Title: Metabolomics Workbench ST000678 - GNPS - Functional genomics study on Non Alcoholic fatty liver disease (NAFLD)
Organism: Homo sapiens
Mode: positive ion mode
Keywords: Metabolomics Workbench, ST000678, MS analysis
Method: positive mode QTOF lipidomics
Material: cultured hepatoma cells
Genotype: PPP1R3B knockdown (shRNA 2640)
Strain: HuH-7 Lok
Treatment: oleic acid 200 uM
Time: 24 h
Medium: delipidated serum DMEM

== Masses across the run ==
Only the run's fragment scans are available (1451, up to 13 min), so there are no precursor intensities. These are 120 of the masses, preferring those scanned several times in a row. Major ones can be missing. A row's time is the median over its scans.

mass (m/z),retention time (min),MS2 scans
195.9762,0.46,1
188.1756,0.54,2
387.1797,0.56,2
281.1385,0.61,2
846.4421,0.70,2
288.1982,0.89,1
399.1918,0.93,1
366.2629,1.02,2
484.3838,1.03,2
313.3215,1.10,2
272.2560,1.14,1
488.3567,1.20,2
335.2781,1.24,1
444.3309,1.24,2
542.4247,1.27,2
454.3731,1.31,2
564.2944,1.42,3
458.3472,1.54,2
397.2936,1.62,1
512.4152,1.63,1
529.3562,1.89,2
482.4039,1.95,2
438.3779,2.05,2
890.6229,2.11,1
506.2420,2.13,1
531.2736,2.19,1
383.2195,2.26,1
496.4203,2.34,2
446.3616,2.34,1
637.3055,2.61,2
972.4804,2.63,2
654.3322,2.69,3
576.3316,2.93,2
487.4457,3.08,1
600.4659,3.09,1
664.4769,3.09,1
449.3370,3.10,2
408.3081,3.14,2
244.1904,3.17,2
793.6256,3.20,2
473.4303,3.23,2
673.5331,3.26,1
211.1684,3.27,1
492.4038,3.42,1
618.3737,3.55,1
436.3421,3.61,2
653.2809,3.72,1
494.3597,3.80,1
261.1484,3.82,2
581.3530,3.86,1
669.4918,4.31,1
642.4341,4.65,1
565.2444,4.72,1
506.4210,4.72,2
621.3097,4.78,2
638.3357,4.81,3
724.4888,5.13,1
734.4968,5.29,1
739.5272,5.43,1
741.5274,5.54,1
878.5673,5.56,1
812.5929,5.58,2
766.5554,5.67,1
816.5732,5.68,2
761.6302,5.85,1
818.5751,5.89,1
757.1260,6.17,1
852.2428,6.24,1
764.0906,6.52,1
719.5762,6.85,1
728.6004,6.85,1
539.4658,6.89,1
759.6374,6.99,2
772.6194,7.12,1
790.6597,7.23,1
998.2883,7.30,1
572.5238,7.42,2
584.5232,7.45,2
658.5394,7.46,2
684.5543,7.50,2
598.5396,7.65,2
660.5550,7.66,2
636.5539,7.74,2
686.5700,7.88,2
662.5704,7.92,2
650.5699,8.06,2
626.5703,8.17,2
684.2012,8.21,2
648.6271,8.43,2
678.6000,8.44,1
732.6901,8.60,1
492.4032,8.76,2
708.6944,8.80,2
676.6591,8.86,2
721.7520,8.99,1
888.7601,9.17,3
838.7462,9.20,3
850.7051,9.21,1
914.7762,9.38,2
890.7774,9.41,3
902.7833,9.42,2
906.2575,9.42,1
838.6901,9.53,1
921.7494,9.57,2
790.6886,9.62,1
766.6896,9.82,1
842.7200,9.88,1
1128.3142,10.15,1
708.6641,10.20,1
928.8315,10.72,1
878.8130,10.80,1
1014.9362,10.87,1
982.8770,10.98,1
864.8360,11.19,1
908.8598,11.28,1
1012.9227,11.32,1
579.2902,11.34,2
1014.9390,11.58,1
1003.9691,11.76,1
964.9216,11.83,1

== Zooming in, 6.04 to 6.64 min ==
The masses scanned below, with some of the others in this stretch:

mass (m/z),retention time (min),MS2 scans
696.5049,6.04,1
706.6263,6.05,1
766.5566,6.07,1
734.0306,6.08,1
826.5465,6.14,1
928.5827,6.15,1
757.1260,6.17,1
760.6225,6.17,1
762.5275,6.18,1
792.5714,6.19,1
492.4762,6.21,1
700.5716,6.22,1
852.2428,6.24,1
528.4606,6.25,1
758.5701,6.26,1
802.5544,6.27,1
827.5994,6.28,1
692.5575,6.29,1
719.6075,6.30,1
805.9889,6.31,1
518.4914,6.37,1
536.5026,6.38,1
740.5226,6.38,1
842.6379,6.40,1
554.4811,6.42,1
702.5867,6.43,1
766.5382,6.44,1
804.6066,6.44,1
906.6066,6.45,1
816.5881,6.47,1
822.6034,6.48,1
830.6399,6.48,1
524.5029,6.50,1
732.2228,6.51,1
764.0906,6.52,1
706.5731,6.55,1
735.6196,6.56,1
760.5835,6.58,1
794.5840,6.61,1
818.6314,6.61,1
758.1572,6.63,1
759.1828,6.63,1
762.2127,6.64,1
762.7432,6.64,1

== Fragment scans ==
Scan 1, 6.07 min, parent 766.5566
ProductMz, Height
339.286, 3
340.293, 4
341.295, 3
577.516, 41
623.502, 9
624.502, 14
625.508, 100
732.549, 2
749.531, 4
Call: Fragments are those of a phosphatidylglycerol (or its isomer BMP). Mass fits PG 34:1, C40H77O10P, as [M+NH4]+.
Peaks: 749.531 C40H78O10P+ (loss of NH3) | 625.508 C37H69O7+ | 623.502 C34H72O7P+ (loss of C6H9NO3) | 577.516 C37H69O4+

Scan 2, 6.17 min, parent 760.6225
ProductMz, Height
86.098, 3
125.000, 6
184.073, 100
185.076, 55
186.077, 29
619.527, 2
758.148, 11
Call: Level 3: PC O-35:1 | C43H86NO7P | [M+H]+. Only the total of carbons and double bonds is known.
Peaks: 184.073 C5H15NO4P+ | 125.000 C2H6O4P+

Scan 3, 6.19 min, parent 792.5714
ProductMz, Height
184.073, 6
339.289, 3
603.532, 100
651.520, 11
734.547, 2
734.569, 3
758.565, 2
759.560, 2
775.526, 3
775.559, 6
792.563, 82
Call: Lipid: PG 36:2 (C42H79O10P, [M+NH4]+).
Peaks: 651.520 C39H71O7+ | 603.532 C39H71O4+

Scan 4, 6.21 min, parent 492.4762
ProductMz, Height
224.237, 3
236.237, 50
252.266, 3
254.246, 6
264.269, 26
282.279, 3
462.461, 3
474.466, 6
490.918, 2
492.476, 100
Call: Level 3: Cer 32:1;O2 | C32H63NO3 | [M+H-H2O]+.
Peaks: 492.476 C32H62NO2+ precursor | 474.466 C32H60NO+ (loss of H2O) | 282.279 C18H36NO+ | 264.269 C18H34N+ | 254.246 C16H32NO+ | 236.237 C16H30N+ | 224.237 C15H30N+

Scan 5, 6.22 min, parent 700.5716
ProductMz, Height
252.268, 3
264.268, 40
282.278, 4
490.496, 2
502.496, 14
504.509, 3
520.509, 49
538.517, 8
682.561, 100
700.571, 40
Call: [M+H]+ of HexCer 18:1;O2/16:0, C40H77NO8 (rule-based lipid annotation). Double-bond positions are not determined.
Peaks: 700.571 C40H78NO8+ precursor | 682.561 C40H76NO7+ (loss of H2O) | 538.517 C34H68NO3+ (loss of C6H10O5) | 520.509 C34H66NO2+ (loss of C6H12O6) | 502.496 C34H64NO+ (loss of C6H14O7) | 282.278 C18H36NO+ | 264.268 C18H34N+

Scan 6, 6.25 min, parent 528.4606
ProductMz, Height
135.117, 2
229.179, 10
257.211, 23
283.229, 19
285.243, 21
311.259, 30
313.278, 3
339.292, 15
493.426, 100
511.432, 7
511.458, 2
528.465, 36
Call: Level 3: DG 28:1 | C31H58O5 | [M+NH4]+.
Peaks: 528.465 C31H62NO5+ precursor | 511.432 C31H59O5+ (loss of NH3) | 493.426 C31H57O4+ (loss of H2O + NH3) | 339.292 C21H39O3+ (loss of C10H23NO2) | 311.259 C19H35O3+ | 285.243 C17H33O3+ | 283.229 C20H29N+• | 257.211 C15H29O3+ | 229.179 C13H25O3+

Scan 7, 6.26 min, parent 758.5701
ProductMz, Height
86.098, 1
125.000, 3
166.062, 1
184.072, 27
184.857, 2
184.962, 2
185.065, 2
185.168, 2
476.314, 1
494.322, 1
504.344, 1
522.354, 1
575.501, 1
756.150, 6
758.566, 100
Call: [M+H]+ of PC 34:2, C42H80NO8P (rule-based lipid annotation).
Peaks: 758.566 C42H81NO8P+ precursor | 522.354 C26H53NO7P+ | 184.072 C5H15NO4P+ | 125.000 C2H6O4P+ | 86.098 C5H12N+

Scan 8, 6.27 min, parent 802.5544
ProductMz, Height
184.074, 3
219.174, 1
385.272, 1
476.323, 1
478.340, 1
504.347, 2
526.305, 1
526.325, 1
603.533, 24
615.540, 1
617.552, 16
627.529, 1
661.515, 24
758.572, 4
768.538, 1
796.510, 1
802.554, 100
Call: Lipid: PS 37:2 (C43H80NO10P, [M+H]+).
Peaks: 802.554 C43H81NO10P+ precursor | 758.572 C42H81NO8P+ (loss of CO2) | 661.515 C37H74O7P+ (loss of C6H7NO3) | 617.552 C40H73O4+ (loss of C3H8NO6P) | 603.533 C39H71O4+ (loss of C4H10NO6P) | 504.347 C26H51NO6P+

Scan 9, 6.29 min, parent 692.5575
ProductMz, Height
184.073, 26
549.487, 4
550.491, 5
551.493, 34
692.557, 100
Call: ether phosphatidylcholine; PC O-30:0; C38H78NO7P; [M+H]+.
Peaks: 692.557 C38H79NO7P+ precursor | 549.487 C35H65O4+ | 184.073 C5H15NO4P+

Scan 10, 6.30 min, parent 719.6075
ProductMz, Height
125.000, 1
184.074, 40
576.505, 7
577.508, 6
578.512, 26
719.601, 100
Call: Level 3: SM 35:0;O2 | C40H83N2O6P | [M+H]+.
Peaks: 719.601 C40H84N2O6P+ precursor | 184.074 C5H15NO4P+

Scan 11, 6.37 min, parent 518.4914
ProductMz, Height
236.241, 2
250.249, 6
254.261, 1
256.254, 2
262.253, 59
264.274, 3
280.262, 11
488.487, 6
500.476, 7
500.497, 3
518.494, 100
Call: C34H64NO2+; most likely C34H65NO3 as [M+H-H2O]+. No structure assigned. This scan alone may not settle the call.
Peaks: 518.494 C34H64NO2+ precursor | 280.262 C18H34NO+ | 262.253 C18H32N+

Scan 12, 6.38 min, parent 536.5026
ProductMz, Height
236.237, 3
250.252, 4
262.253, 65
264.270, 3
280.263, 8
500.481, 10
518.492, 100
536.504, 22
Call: Comes out with scan 11, and the two masses fit one molecule, C34H65NO3, as [M+H-H2O]+ there and [M+H]+ here. So this ion is probably C34H66NO3+.
Peaks: 536.504 C34H66NO3+ precursor | 518.492 C34H64NO2+ (loss of H2O) | 500.481 C34H62NO+ (loss of 2 H2O) | 280.263 C18H34NO+ | 262.253 C18H32N+ | 250.252 C17H32N+

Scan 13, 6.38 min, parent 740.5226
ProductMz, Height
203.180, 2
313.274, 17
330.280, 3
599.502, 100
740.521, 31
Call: PE 36:4, C41H74NO8P, [M+H]+; phosphatidylethanolamine by its class-specific fragments.
Peaks: 740.521 C41H75NO8P+ precursor | 599.502 C39H67O4+ (loss of C2H8NO4P) | 313.274 C19H37O3+

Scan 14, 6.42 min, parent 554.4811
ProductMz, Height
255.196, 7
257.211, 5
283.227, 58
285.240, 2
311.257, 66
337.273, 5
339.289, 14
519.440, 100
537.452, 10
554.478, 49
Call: C33H64NO5+; most likely C33H60O5 as [M+NH4]+. No structure assigned.
Peaks: 554.478 C33H64NO5+ precursor | 537.452 C33H61O5+ (loss of NH3) | 519.440 C33H59O4+ (loss of H2O + NH3) | 339.289 C21H39O3+ | 337.273 C21H37O3+ | 311.257 C19H35O3+ | 283.227 C17H31O3+ | 257.211 C15H29O3+ | 255.196 C15H27O3+

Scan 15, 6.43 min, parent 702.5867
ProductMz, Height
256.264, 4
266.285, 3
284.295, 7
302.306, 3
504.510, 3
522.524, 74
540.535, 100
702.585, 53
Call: [M+H]+ of C40H79NO8. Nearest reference: HexCer 34:0;O2; the fit is partial.
Peaks: 702.585 C40H80NO8+ precursor | 540.535 C34H70NO3+ (loss of C6H10O5) | 522.524 C34H68NO2+ (loss of C6H12O6) | 284.295 C18H38NO+ | 266.285 C18H36N+ | 256.264 C16H34NO+

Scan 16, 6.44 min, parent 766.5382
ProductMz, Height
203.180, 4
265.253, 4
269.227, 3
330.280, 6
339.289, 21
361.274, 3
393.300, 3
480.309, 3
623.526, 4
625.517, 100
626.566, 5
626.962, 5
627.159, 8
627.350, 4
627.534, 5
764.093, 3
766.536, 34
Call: PE 38:5, C43H76NO8P, [M+H]+; phosphatidylethanolamine by its class-specific fragments.
Peaks: 766.536 C43H77NO8P+ precursor | 627.534 C41H71O4+ (loss of C2H6NO4P) | 339.289 C21H39O3+ | 330.280 C22H36NO+ | 203.180 C15H23+

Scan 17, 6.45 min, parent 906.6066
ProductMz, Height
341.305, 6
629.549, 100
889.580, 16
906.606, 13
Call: Tentatively the lipid PI 38:3 (C47H85O13P, [M+NH4]+).
Peaks: 906.606 C47H89NO13P+ precursor | 889.580 C47H86O13P+ (loss of NH3) | 629.549 C41H73O4+ | 341.305 C21H41O3+

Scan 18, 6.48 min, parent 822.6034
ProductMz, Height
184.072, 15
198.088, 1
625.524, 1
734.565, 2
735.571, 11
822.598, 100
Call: C47H85NO8P+; most likely C47H84NO8P as [M+H]+. No structure assigned.
Peaks: 822.598 C47H85NO8P+ precursor | 735.571 C44H80O6P+ (loss of C3H5NO2) | 198.088 C6H17NO4P+ | 184.072 C5H15NO4P+

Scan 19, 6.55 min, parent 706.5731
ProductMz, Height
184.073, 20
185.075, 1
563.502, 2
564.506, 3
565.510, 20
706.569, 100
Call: [M+H]+ of PC O-31:0, C39H80NO7P (rule-based lipid annotation).
Peaks: 706.569 C39H81NO7P+ precursor | 563.502 C36H67O4+ | 184.073 C5H15NO4P+

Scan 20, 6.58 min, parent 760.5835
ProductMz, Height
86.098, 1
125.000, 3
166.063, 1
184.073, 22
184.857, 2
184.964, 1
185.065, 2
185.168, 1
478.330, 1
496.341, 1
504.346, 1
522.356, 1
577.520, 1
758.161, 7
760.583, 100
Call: Lipid: PC 34:1 (C42H82NO8P, [M+H]+).
Peaks: 760.583 C42H83NO8P+ precursor | 577.520 C37H69O4+ (loss of C5H14NO4P) | 522.356 C26H53NO7P+ | 496.341 C24H51NO7P+ | 184.073 C5H15NO4P+ | 125.000 C2H6O4P+

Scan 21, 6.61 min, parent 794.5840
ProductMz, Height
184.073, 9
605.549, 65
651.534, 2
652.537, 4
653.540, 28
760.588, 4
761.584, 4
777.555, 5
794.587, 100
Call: Level 3: PG 36:1 | C42H81O10P | [M+NH4]+.
Peaks: 794.587 C42H85NO10P+ precursor | 605.549 C39H73O4+

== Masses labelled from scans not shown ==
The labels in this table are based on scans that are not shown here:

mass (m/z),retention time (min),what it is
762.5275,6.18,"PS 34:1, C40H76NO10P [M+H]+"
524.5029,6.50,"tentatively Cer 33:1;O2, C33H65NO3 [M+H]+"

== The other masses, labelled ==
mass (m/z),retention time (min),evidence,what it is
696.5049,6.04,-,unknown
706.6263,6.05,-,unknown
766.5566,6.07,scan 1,"PG 34:1 or its isomer BMP, C40H77O10P [M+NH4]+"
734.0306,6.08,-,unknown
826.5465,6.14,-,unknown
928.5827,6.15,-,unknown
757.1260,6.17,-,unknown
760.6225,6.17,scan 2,"PC O-35:1, C43H86NO7P [M+H]+"
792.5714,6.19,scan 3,"PG 36:2 or its isomer BMP, C42H79O10P [M+NH4]+"
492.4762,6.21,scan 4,"Cer 32:1;O2, C32H63NO3 [M+H-H2O]+"
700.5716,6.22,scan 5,"HexCer 18:1;O2/16:0, C40H77NO8 [M+H]+"
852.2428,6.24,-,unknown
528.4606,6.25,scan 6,"DG 28:1, C31H58O5 [M+NH4]+"
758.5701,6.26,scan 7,"PC 34:2, C42H80NO8P [M+H]+"
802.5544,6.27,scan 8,"PS 37:2, C43H80NO10P [M+H]+"
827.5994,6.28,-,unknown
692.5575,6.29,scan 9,"PC O-30:0, C38H78NO7P [M+H]+"
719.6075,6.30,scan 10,"SM 35:0;O2, C40H83N2O6P [M+H]+"
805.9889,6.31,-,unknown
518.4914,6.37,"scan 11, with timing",probably [M+H-H2O]+ of the molecule that gives 536.5026 (C34H65NO3)
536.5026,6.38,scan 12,probably C34H65NO3 [M+H]+
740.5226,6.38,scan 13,"PE 36:4, C41H74NO8P [M+H]+"
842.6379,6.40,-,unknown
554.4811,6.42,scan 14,probably C33H60O5 [M+NH4]+
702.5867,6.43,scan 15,"tentatively HexCer 34:0;O2 or an isomer, C40H79NO8 [M+H]+"
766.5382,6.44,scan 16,"PE 38:5, C43H76NO8P [M+H]+"
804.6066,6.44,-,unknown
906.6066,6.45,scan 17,"tentatively PI 38:3, C47H85O13P [M+NH4]+"
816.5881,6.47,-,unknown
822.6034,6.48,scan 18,probably C47H84NO8P [M+H]+
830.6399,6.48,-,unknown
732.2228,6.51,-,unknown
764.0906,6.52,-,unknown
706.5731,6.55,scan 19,"PC O-31:0, C39H80NO7P [M+H]+"
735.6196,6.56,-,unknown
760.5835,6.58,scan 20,"PC 34:1, C42H82NO8P [M+H]+"
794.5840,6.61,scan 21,"PG 36:1 or its isomer BMP, C42H81O10P [M+NH4]+"
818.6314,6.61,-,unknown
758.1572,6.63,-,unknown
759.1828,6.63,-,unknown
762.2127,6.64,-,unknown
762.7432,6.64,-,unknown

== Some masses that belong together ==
- At 6.38 min, 2 masses probably come from one molecule, C34H65NO3: 536.5026 [M+H]+ and 518.4914 [M+H-H2O]+.